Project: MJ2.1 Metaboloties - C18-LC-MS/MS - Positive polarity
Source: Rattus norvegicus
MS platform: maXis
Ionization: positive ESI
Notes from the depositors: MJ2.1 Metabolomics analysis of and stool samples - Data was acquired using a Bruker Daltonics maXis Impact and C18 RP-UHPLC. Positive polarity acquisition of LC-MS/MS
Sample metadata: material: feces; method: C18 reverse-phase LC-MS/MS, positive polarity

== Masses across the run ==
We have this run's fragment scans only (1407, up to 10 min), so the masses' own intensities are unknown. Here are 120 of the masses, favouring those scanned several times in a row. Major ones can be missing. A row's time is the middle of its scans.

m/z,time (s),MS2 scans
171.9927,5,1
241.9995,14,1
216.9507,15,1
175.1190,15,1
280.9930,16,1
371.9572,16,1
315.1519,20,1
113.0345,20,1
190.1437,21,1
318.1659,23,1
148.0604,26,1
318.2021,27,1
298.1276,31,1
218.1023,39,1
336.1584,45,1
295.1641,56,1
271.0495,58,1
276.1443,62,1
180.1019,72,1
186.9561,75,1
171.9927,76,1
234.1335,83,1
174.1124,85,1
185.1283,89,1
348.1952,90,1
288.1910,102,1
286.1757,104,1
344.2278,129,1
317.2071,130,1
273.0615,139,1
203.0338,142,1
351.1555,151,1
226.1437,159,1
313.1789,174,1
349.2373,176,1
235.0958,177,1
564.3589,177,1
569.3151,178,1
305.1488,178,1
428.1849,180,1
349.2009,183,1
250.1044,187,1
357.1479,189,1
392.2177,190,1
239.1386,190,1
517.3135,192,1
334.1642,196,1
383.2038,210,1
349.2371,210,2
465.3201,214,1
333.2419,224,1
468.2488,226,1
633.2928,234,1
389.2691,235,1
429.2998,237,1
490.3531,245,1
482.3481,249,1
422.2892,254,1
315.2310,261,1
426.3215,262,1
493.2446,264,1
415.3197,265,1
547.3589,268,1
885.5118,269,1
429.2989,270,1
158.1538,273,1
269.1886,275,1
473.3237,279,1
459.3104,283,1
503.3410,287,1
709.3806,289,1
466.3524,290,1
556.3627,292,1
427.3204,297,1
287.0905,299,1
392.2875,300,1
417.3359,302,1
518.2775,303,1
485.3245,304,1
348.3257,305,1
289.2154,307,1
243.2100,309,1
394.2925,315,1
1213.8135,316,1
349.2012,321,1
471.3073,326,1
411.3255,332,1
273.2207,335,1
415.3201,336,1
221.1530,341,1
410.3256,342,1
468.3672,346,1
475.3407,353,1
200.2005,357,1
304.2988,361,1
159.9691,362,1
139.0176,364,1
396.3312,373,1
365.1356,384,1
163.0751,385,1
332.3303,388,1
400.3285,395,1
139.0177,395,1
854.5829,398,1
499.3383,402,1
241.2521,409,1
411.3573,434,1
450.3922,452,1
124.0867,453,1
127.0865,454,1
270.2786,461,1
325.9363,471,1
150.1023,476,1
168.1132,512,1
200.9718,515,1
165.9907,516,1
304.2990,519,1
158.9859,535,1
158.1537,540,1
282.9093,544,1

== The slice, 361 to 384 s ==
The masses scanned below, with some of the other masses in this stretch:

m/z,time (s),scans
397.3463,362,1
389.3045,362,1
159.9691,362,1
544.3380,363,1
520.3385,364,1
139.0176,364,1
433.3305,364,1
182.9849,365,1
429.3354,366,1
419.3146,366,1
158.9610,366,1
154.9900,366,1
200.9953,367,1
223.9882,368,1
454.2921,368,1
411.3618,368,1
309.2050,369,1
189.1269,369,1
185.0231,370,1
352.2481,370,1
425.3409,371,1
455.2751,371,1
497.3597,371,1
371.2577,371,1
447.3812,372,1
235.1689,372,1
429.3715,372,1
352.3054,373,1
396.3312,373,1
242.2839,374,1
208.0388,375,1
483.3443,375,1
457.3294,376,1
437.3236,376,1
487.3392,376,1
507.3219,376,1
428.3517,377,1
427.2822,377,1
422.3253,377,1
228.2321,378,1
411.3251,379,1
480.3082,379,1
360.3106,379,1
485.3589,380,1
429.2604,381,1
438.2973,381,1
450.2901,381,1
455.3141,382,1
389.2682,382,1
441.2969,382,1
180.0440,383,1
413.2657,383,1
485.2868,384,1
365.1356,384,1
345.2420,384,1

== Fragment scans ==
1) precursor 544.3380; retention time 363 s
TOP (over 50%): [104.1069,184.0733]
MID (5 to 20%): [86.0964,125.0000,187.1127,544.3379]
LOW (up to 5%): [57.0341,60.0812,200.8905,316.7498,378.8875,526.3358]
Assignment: Lipid: LPC 20:4 (C28H50NO7P, [M+H]+).
Peaks: m/z 544.3379 C28H51NO7P+ (precursor); m/z 187.1127 C13H15O+; m/z 184.0733 C5H15NO4P+; m/z 125.0000 C2H6O4P+; m/z 104.1069 C5H14NO+; m/z 86.0964 C5H12N+

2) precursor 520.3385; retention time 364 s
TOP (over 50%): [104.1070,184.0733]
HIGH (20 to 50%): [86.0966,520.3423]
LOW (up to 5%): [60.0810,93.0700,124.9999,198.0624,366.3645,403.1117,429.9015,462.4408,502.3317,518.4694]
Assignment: [M+H]+ of LPC 18:2, C26H50NO7P (rule-based lipid annotation). Double-bond position and branching are not determined.
Peaks: m/z 520.3423 C26H51NO7P+ (precursor); m/z 184.0733 C5H15NO4P+; m/z 104.1070 C5H14NO+; m/z 86.0966 C5H12N+

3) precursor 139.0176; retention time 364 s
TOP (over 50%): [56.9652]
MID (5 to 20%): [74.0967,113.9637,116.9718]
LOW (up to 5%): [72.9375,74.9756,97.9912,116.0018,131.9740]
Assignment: Likely inorganic or metal-containing ion. (p = 0.80)

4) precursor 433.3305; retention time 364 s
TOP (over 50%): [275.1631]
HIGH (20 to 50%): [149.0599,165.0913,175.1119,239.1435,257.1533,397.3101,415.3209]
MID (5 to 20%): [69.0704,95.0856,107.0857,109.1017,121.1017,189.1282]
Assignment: Ion formula C27H45O4+; adduct and structure open. (p = 0.94).
Peaks: m/z 415.3209 C27H43O3+ loss of H2O; m/z 397.3101 C27H41O2+ loss of 2 H2O; m/z 275.1631 C17H23O3+; m/z 189.1282 C13H17O+; m/z 175.1119 C12H15O+; m/z 165.0913 C10H13O2+; m/z 149.0599 C9H9O2+; m/z 121.1017 C9H13+; m/z 109.1017 C8H13+; m/z 107.0857 C8H11+; m/z 95.0856 C7H11+; m/z 69.0704 C5H9+

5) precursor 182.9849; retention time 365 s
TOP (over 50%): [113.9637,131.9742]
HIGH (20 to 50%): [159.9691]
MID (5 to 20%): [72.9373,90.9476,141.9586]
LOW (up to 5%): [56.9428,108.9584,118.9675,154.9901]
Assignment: Likely inorganic or metal-containing ion. (p = 0.80)

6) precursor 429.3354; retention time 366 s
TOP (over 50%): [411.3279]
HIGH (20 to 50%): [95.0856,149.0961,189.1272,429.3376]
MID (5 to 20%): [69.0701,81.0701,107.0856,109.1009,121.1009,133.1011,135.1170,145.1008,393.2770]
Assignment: Ion formula C28H45O3+; adduct and structure open. (p = 1.00).
Possible structures for C28H44O3 [M+H]+ (probability): Ergosterol peroxide, CC(C)C(C)C=CC(C)C1CCC2C1(C)CCC1C23C=CC2(CC(O)CCC12C)OO3, p=6%; 4-carboxyzymosterol, CC(C)=CCCC(C)C1CCC2C3=C(CCC21C)C1(C)CCC(O)C(C(=O)O)C1CC3, p=5%; C=C(CCC(C)C1CCC2C3C(=O)C=C4CC(O)CCC4(C)C3CCC12C)C(C)(C)O, p=3%; none of these, p=86%
Peaks: m/z 429.3376 C28H45O3+ (precursor); m/z 189.1272 C13H17O+; m/z 149.0961 C10H13O+; m/z 145.1008 C11H13+; m/z 135.1170 C10H15+; m/z 133.1011 C10H13+; m/z 121.1009 C9H13+; m/z 109.1009 C8H13+; m/z 107.0856 C8H11+; m/z 95.0856 C7H11+; m/z 81.0701 C6H9+; m/z 69.0701 C5H9+

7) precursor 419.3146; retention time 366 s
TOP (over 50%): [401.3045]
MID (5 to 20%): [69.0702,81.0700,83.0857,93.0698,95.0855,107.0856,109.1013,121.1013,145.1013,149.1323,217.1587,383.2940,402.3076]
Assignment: Ion formula C26H43O4+; adduct and structure open. (p = 0.98).
Peaks: m/z 401.3045 C26H41O3+ loss of H2O; m/z 383.2940 C26H39O2+ loss of 2 H2O; m/z 217.1587 C15H21O+; m/z 149.1323 C11H17+; m/z 145.1013 C11H13+; m/z 121.1013 C9H13+; m/z 109.1013 C8H13+; m/z 107.0856 C8H11+; m/z 95.0855 C7H11+; m/z 93.0698 C7H9+; m/z 83.0857 C6H11+; m/z 81.0700 C6H9+; m/z 69.0702 C5H9+

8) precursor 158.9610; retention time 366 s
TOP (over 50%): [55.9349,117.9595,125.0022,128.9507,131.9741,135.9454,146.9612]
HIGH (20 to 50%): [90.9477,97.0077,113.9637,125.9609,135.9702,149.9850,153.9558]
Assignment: Likely inorganic or metal-containing ion. (p = 0.80)

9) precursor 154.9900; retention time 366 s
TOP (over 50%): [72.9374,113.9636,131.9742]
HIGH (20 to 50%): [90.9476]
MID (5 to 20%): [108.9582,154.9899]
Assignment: Likely inorganic or metal-containing ion. (p = 0.80)

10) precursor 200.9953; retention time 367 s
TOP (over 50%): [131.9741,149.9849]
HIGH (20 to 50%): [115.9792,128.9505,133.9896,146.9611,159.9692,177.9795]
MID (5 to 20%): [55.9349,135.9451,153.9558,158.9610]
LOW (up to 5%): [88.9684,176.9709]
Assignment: Likely inorganic or metal-containing ion. (p = 0.80)

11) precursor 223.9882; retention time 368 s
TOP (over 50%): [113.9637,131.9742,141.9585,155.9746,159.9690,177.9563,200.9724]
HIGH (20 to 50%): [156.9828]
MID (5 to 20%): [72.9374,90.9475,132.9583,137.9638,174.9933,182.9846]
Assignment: Likely inorganic or metal-containing ion. (p = 0.80)

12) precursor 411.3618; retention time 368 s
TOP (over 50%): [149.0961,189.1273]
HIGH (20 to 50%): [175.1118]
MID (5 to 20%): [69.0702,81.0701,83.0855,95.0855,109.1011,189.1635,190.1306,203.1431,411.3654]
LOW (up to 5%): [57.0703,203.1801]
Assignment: [M+H]+ of C29H46O; a weak lead is CC(C)=CCCC(C)CCCC(C)=CCCC1(C)CCc2cc(C)c(C)c(C)c2O1 or something close to it. (p = 0.51). Likely class: Prenol lipids.
Possible structures (probability): CC(C)=CCCC(C)CCCC(C)=CCCC1(C)CCc2cc(C)c(C)c(C)c2O1 as [M+H]+, p=9%; CC(C)=CCCC(C)CCCC(C)CCCC1(C)CCc2c(C)c(O)c(C)c(C)c2O1 as [M+H-H2O]+, p=6%; CC(C)=CCCC(C)CCCC(C)=CCCC1(C)CCc2c(C)cc(C)c(C)c2O1 as [M+H]+ (in silico), p=3%; none of these, p=82%
Peaks: m/z 411.3654 C29H47O+ (precursor); m/z 203.1431 C14H19O+; m/z 189.1635 C14H21+; m/z 189.1273 C13H17O+; m/z 175.1118 C12H15O+; m/z 149.0961 C10H13O+; m/z 109.1011 C8H13+; m/z 95.0855 C7H11+; m/z 83.0855 C6H11+; m/z 81.0701 C6H9+; m/z 69.0702 C5H9+

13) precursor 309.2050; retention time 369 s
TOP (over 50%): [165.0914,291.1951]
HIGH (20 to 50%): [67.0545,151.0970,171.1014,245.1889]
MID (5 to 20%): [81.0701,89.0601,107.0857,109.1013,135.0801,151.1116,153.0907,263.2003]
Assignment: Ion formula C18H29O4+; adduct and structure open. (p = 1.00).
Peaks: m/z 291.1951 C18H27O3+ loss of H2O; m/z 263.2003 C17H27O2+ loss of CH2O2; m/z 245.1889 C17H25O+ loss of CH2O2 + H2O; m/z 171.1014 C9H15O3+; m/z 165.0914 C10H13O2+; m/z 153.0907 C9H13O2+; m/z 151.1116 C10H15O+; m/z 151.0970 C6H15O4+; m/z 135.0801 C9H11O+; m/z 109.1013 C8H13+; m/z 107.0857 C8H11+; m/z 81.0701 C6H9+; m/z 67.0545 C5H7+

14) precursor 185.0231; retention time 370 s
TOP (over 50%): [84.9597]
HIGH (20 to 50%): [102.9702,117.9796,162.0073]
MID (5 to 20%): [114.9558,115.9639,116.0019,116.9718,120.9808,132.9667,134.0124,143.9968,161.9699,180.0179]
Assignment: Likely calcium adduct ion: CaC5H9N2O3+. (p = 0.93)

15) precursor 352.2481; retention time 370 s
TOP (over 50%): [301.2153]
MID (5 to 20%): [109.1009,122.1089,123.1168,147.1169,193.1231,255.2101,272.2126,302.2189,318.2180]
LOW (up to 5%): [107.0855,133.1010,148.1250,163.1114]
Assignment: Tentative composition C20H34NO4+.

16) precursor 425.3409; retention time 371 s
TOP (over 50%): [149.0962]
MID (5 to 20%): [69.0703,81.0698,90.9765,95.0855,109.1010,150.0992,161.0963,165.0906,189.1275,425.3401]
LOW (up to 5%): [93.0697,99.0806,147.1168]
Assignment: Ion formula C29H45O2+; adduct and structure open. (p = 1.00). Likely class: Prenol lipids.
Peaks: m/z 425.3401 C29H45O2+ (precursor); m/z 189.1275 C13H17O+; m/z 165.0906 C10H13O2+; m/z 161.0963 C11H13O+; m/z 149.0962 C10H13O+; m/z 147.1168 C11H15+; m/z 109.1010 C8H13+; m/z 95.0855 C7H11+; m/z 93.0697 C7H9+; m/z 81.0698 C6H9+; m/z 69.0703 C5H9+

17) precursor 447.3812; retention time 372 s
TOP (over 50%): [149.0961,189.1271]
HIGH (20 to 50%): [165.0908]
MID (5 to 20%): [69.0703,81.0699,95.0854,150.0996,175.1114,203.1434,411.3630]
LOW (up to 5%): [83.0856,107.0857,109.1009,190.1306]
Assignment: Likely formula C29H50O3 ([M+H]+, ion C29H51O3+). (p = 0.83). Likely class: Prenol lipids.
Peaks: m/z 411.3630 C29H47O+ loss of 2 H2O; m/z 203.1434 C14H19O+; m/z 189.1271 C13H17O+; m/z 175.1114 C12H15O+; m/z 165.0908 C10H13O2+; m/z 149.0961 C10H13O+; m/z 109.1009 C8H13+; m/z 95.0854 C7H11+; m/z 83.0856 C6H11+; m/z 81.0699 C6H9+; m/z 69.0703 C5H9+

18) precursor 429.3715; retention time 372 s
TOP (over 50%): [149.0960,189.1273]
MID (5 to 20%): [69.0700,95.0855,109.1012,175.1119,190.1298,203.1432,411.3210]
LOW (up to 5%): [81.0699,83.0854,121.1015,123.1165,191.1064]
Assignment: Ion formula C29H49O2+; adduct and structure open. (p = 1.00). Likely class: Prenol lipids.
Possible structures for C29H48O2 [M+H]+ (probability): CC(C)=CCCC(C)CCCC(C)CCCC1(C)CCc2c(C)c(O)c(C)c(C)c2O1, p=9%; Cc1cc(C)c2c(c1C)OC(C)(CCCC(C)CCCC(C)CCCC1(C)CO1)CC2 (in silico), p=6%; Cc1cc(C)c2c(c1C)OC(C)(CCCC(C)CCCC(C)CCCC(C)C=O)CC2 (in silico), p=4%; none of these, p=81%
Peaks: m/z 203.1432 C14H19O+; m/z 191.1064 C12H15O2+; m/z 189.1273 C13H17O+; m/z 175.1119 C12H15O+; m/z 149.0960 C10H13O+; m/z 109.1012 C8H13+; m/z 95.0855 C7H11+; m/z 83.0854 C6H11+; m/z 81.0699 C6H9+; m/z 69.0700 C5H9+

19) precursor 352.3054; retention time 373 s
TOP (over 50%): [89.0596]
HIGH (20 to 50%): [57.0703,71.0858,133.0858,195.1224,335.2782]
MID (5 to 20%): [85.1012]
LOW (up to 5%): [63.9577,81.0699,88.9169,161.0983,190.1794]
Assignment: [M+NH4]+ of C18H38O5; a weak lead is 2-[2-[2-(2-decoxyethoxy)ethoxy]ethoxy]ethanol, CCCCCCCCCCOCCOCCOCCOCCO or something close to it. (p = 0.57). Likely class: Organooxygen compounds.
Peaks: m/z 335.2782 C18H39O5+ loss of NH3; m/z 195.1224 C8H19O5+; m/z 85.1012 C6H13+; m/z 81.0699 C6H9+; m/z 71.0858 C5H11+; m/z 57.0703 C4H9+

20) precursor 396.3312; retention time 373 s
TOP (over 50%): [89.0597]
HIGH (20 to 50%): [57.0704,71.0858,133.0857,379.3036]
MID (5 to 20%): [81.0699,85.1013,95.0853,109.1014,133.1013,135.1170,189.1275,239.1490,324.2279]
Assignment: [M+NH4]+ of C20H42O6; a weak lead is 2-[2-[2-[2-(2-decoxyethoxy)ethoxy]ethoxy]ethoxy]ethanol, CCCCCCCCCCOCCOCCOCCOCCOCCO or something close to it. (p = 0.50). Likely class: Organooxygen compounds.
Possible structures for C20H42O6 [M+NH4]+ (probability): 2-[2-[2-[2-(2-decoxyethoxy)ethoxy]ethoxy]ethoxy]ethanol, CCCCCCCCCCOCCOCCOCCOCCOCCO, p=42%; CCCCCCC(C)CCOCCOCCOCCOCCOCCO, p=3%; none of these, p=55%
Peaks: m/z 379.3036 C20H43O6+ loss of NH3; m/z 239.1490 C10H23O6+; m/z 189.1275 C13H17O+; m/z 135.1170 C10H15+; m/z 133.1013 C10H13+; m/z 133.0857 C6H13O3+; m/z 109.1014 C8H13+; m/z 95.0853 C7H11+; m/z 89.0597 C4H9O2+; m/z 85.1013 C6H13+; m/z 81.0699 C6H9+; m/z 71.0858 C5H11+; m/z 57.0704 C4H9+

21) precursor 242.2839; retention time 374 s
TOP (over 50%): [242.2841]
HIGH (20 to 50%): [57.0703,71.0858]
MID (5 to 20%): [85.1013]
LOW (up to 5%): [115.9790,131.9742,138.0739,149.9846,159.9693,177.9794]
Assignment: Ion formula C16H36N+; adduct and structure open. (p = 1.00). Likely class: Organonitrogen compounds.
Peaks: m/z 242.2841 C16H36N+ (precursor); m/z 85.1013 C6H13+; m/z 71.0858 C5H11+; m/z 57.0703 C4H9+

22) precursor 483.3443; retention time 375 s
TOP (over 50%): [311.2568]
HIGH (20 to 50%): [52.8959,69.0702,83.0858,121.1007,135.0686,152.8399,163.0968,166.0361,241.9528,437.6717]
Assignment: [M+Na]+ of C29H48O4; a weak lead is 13'-carboxy-alpha-tocopherol, Cc1c(C)c2c(c(C)c1O)CCC(C)(CCCC(C)CCCC(C)CCCC(C)C(=O)O)O2 or something close to it. Another ion of the same compound would help confirm this. (p = 0.50).
Peaks: m/z 163.0968 C7H15O4+; m/z 121.1007 C9H13+; m/z 83.0858 C6H11+; m/z 69.0702 C5H9+

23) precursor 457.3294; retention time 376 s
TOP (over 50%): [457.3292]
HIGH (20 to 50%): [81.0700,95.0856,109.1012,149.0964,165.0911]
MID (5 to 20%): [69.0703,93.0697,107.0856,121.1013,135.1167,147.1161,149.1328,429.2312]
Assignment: Tentative composition C27H46NaO4+. Another ion of the same compound would help confirm this. (p = 0.54).
Peaks: m/z 457.3292 C27H46NaO4+ (precursor); m/z 165.0911 C10H13O2+; m/z 149.1328 C11H17+; m/z 149.0964 C10H13O+; m/z 147.1161 C11H15+; m/z 135.1167 C10H15+; m/z 121.1013 C9H13+; m/z 109.1012 C8H13+; m/z 107.0856 C8H11+; m/z 95.0856 C7H11+; m/z 93.0697 C7H9+; m/z 81.0700 C6H9+; m/z 69.0703 C5H9+

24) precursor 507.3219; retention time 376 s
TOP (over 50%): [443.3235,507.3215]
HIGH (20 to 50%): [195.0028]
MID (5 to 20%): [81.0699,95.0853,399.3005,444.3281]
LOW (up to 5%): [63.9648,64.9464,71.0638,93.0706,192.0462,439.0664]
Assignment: Fragments with one fitting formula: 95.0853 C7H11+, 81.0699 C6H9+.

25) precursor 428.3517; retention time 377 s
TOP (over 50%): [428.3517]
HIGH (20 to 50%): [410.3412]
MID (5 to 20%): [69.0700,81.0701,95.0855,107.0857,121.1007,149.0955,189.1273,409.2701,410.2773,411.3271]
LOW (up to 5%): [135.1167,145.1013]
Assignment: Tentative composition C28H46NO2+. (p = 0.81).
Peaks: m/z 428.3517 C28H46NO2+ (precursor); m/z 411.3271 C28H43O2+ loss of NH3; m/z 410.3412 C28H44NO+ loss of H2O; m/z 189.1273 C13H17O+; m/z 149.0955 C10H13O+; m/z 145.1013 C11H13+; m/z 135.1167 C10H15+; m/z 121.1007 C9H13+; m/z 107.0857 C8H11+; m/z 95.0855 C7H11+; m/z 81.0701 C6H9+; m/z 69.0700 C5H9+

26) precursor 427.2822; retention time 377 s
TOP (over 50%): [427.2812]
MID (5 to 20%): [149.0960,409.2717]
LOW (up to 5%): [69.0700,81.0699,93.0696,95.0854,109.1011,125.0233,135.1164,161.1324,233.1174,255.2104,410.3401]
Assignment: [M+Na]+ of C25H40O4; probably methyl (3alpha)-3-hydroxy-12-oxocholan-24-oate, COC(=O)CCC(C)C1CCC2C3CCC4CC(O)CCC4(C)C3CC(=O)C12C or a near isomer. (p = 0.84). Likely class: Steroids and steroid derivatives. Another ion of the same compound would help confirm this.
Peaks: m/z 427.2812 C25H40NaO4+ (precursor); m/z 409.2717 C25H38NaO3+ loss of H2O; m/z 255.2104 C19H27+; m/z 233.1174 C14H17O3+; m/z 161.1324 C12H17+; m/z 149.0960 C10H13O+; m/z 135.1164 C10H15+; m/z 125.0233 C6H5O3+; m/z 109.1011 C8H13+; m/z 95.0854 C7H11+; m/z 93.0696 C7H9+; m/z 81.0699 C6H9+; m/z 69.0700 C5H9+

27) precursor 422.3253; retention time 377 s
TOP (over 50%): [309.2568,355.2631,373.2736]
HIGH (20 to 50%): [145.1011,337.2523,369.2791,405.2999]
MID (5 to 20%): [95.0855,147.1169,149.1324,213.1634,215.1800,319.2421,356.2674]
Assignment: Elutes with scan 26, and together they fit one molecule, C25H40O4, as [M+Na]+ there and [M+NH4]+ here. That would make the ion C25H44NO4+.
Peaks: m/z 405.2999 C25H41O4+ loss of NH3; m/z 373.2736 C24H37O3+; m/z 369.2791 C25H37O2+ loss of 2 H2O + NH3; m/z 355.2631 C24H35O2+; m/z 337.2523 C24H33O+; m/z 319.2421 C24H31+; m/z 309.2568 C23H33+; m/z 215.1800 C16H23+; m/z 213.1634 C16H21+; m/z 149.1324 C11H17+; m/z 147.1169 C11H15+; m/z 145.1011 C11H13+; m/z 95.0855 C7H11+

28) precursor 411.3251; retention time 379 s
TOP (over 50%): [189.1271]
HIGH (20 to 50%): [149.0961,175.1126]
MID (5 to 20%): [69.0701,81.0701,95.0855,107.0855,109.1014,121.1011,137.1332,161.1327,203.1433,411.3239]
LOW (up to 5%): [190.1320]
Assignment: Tentative composition C28H43O2+. A better scan would help confirm this. (p = 0.87).
Peaks: m/z 411.3239 C28H43O2+ (precursor); m/z 203.1433 C14H19O+; m/z 189.1271 C13H17O+; m/z 175.1126 C12H15O+; m/z 161.1327 C12H17+; m/z 149.0961 C10H13O+; m/z 137.1332 C10H17+; m/z 121.1011 C9H13+; m/z 109.1014 C8H13+; m/z 107.0855 C8H11+; m/z 95.0855 C7H11+; m/z 81.0701 C6H9+; m/z 69.0701 C5H9+

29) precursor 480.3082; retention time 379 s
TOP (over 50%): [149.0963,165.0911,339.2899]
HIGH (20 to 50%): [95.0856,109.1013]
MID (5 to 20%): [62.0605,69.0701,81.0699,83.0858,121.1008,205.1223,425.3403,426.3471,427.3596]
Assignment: Level 3: LPE 18:1 | C23H46NO7P | [M+H]+. Double-bond position and branching are not determined.
Peaks: m/z 339.2899 C21H39O3+; m/z 205.1223 C13H17O2+; m/z 165.0911 C10H13O2+; m/z 149.0963 C10H13O+; m/z 121.1008 C9H13+; m/z 109.1013 C8H13+; m/z 95.0856 C7H11+; m/z 83.0858 C6H11+; m/z 81.0699 C6H9+; m/z 69.0701 C5H9+; m/z 62.0605 C2H8NO+

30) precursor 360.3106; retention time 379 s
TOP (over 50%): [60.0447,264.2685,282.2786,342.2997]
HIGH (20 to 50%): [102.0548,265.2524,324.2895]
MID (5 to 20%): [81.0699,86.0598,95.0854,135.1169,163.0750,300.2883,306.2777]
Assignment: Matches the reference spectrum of Cer 20:0;O3: C20H41NO4, ion [M+H]+. Class: ceramide.
Peaks: m/z 342.2997 C20H40NO3+ loss of H2O; m/z 324.2895 C20H38NO2+ loss of 2 H2O; m/z 306.2777 C20H36NO+ loss of 3 H2O; m/z 300.2883 C18H38NO2+ loss of C2H4O2; m/z 282.2786 C18H36NO+ loss of C2H6O3; m/z 265.2524 C18H33O+; m/z 264.2685 C18H34N+; m/z 135.1169 C10H15+; m/z 102.0548 C4H8NO2+; m/z 95.0854 C7H11+; m/z 86.0598 C4H8NO+; m/z 81.0699 C6H9+; m/z 60.0447 C2H6NO+

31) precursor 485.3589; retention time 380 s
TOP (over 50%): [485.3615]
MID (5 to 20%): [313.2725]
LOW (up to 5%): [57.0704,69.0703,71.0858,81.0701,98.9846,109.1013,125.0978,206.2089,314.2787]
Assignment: Fragments with one fitting formula: 109.1013 C8H13+, 71.0858 C5H11+, 57.0704 C4H9+.

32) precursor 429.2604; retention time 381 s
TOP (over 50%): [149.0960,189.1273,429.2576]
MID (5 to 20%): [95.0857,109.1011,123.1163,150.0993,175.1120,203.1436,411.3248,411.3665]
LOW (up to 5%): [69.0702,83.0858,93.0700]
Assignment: Fragments with one fitting formula: 149.0960 C10H13O+, 123.1163 C9H15+, 109.1011 C8H13+, 95.0857 C7H11+. Ranked ion formulas (unconfirmed): C24H38NaO5+ 0.09.

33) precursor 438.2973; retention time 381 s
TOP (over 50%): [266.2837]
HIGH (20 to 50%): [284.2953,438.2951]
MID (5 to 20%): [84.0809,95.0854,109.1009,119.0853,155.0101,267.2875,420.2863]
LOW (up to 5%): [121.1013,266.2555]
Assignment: [M+H]+ of LPE O-16:1, C21H44NO6P; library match, given at the level the spectrum supports. Belongs to ether lysophosphatidylethanolamine.
Peaks: m/z 438.2951 C21H45NO6P+ (precursor); m/z 420.2863 C21H43NO5P+ loss of H2O; m/z 284.2953 C18H38NO+; m/z 266.2837 C18H36N+; m/z 155.0101 C3H8O5P+; m/z 95.0854 C7H11+; m/z 84.0809 C5H10N+

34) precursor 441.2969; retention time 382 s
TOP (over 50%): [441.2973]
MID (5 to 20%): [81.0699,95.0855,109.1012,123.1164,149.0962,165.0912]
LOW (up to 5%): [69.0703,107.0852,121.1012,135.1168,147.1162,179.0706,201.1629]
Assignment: [M+Na]+ of C26H42O4; a weak lead is Maxacalcitol, C=C1C(=CC=C2CCCC3(C)C2CCC3C(C)OCCC(C)(C)O)CC(O)CC1O or something close to it. (p = 0.68).
Possible structures for C26H42O4 [M+Na]+ (probability): Maxacalcitol, C=C1C(=CC=C2CCCC3(C)C2CCC3C(C)OCCC(C)(C)O)CC(O)CC1O, p=43%; CCC1C(=O)C2C3CCC(C(C)CCC(=O)O)C3(C)CCC2C2(C)CCC(O)CC12, p=9%; C=C1C(=CC=C2CCCC3(C)C2CCC3C(C)COCC(C)(C)O)CC(O)CC1O, p=5%; CC1OC(O)C2C1C(O)CC1C3(C)CCC4C(C)(C)CCCC4(C)C3CC(=O)C21C, p=4%; none of these, p=39%
Peaks: m/z 441.2973 C26H42NaO4+ (precursor); m/z 201.1629 C15H21+; m/z 179.0706 C10H11O3+; m/z 165.0912 C10H13O2+; m/z 149.0962 C10H13O+; m/z 147.1162 C11H15+; m/z 135.1168 C10H15+; m/z 123.1164 C9H15+; m/z 121.1012 C9H13+; m/z 109.1012 C8H13+; m/z 107.0852 C8H11+; m/z 95.0855 C7H11+; m/z 81.0699 C6H9+; m/z 69.0703 C5H9+

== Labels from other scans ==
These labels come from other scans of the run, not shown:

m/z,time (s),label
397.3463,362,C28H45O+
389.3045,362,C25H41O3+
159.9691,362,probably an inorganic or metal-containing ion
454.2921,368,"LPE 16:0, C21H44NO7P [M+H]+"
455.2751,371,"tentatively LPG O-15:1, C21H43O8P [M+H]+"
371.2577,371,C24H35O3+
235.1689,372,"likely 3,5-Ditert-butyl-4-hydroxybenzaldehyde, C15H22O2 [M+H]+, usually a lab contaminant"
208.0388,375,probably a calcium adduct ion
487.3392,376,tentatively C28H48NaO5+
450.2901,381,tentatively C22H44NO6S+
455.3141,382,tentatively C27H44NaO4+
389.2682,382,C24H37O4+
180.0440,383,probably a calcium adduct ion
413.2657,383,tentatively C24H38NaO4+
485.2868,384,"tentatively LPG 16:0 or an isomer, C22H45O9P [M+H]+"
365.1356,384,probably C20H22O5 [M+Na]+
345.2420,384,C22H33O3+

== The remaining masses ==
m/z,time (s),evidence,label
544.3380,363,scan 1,"LPC 20:4, C28H50NO7P [M+H]+"
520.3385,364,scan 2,"LPC 18:2, C26H50NO7P [M+H]+"
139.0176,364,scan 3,probably an inorganic or metal-containing ion
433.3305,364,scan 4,C27H45O4+
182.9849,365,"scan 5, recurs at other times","probably an inorganic or metal-containing ion (perhaps background, or a peak's tail)"
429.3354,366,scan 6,C28H45O3+
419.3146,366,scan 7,C26H43O4+
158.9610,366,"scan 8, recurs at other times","probably an inorganic or metal-containing ion (perhaps background, or a peak's tail)"
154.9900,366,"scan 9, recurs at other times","probably an inorganic or metal-containing ion (perhaps background, or a peak's tail)"
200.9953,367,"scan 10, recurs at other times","probably an inorganic or metal-containing ion (perhaps background, or a peak's tail)"
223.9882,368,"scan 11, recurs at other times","probably an inorganic or metal-containing ion (perhaps background, or a peak's tail)"
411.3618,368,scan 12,"tentatively CC(C)=CCCC(C)CCCC(C)=CCCC1(C)CCc2cc(C)c(C)c(C)c2O1 or an isomer, C29H46O [M+H]+"
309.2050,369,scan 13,C18H29O4+
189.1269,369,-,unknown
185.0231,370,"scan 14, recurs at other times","probably a calcium adduct ion (perhaps background, or a peak's tail)"
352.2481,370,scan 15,tentatively C20H34NO4+
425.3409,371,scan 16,C29H45O2+
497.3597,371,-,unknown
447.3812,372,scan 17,probably C29H50O3 [M+H]+
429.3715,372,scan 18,C29H49O2+
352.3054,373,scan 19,"tentatively 2-[2-[2-(2-decoxyethoxy)ethoxy]ethoxy]ethanol or an isomer, C18H38O5 [M+NH4]+, usually a lab contaminant"
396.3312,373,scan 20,"tentatively 2-[2-[2-[2-(2-decoxyethoxy)ethoxy]ethoxy]ethoxy]ethanol or an isomer, C20H42O6 [M+NH4]+, usually a lab contaminant"
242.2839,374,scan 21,C16H36N+
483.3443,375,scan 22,"tentatively 13'-carboxy-alpha-tocopherol or an isomer, C29H48O4 [M+Na]+"
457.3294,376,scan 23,tentatively C27H46NaO4+
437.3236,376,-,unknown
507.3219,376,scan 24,unknown
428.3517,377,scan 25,tentatively C28H46NO2+
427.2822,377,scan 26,"likely methyl (3alpha)-3-hydroxy-12-oxocholan-24-oate or an isomer, C25H40O4 [M+Na]+"
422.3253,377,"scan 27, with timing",probably [M+NH4]+ of the molecule that gives 427.2822 (C25H40O4)
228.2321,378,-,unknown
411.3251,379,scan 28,tentatively C28H43O2+
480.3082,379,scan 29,"LPE 18:1, C23H46NO7P [M+H]+"
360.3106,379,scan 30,"putatively Cer 20:0;O3, C20H41NO4 [M+H]+"
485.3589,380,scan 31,unknown
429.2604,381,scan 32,unknown
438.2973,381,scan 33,"putatively LPE O-16:1, C21H44NO6P [M+H]+"
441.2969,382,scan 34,"tentatively Maxacalcitol or an isomer, C26H42O4 [M+Na]+"

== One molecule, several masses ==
- At 377 s, 2 masses probably come from one molecule, likely methyl (3alpha)-3-hydroxy-12-oxocholan-24-oate or an isomer (C25H40O4): 427.2822 [M+Na]+ and 422.3253 [M+NH4]+.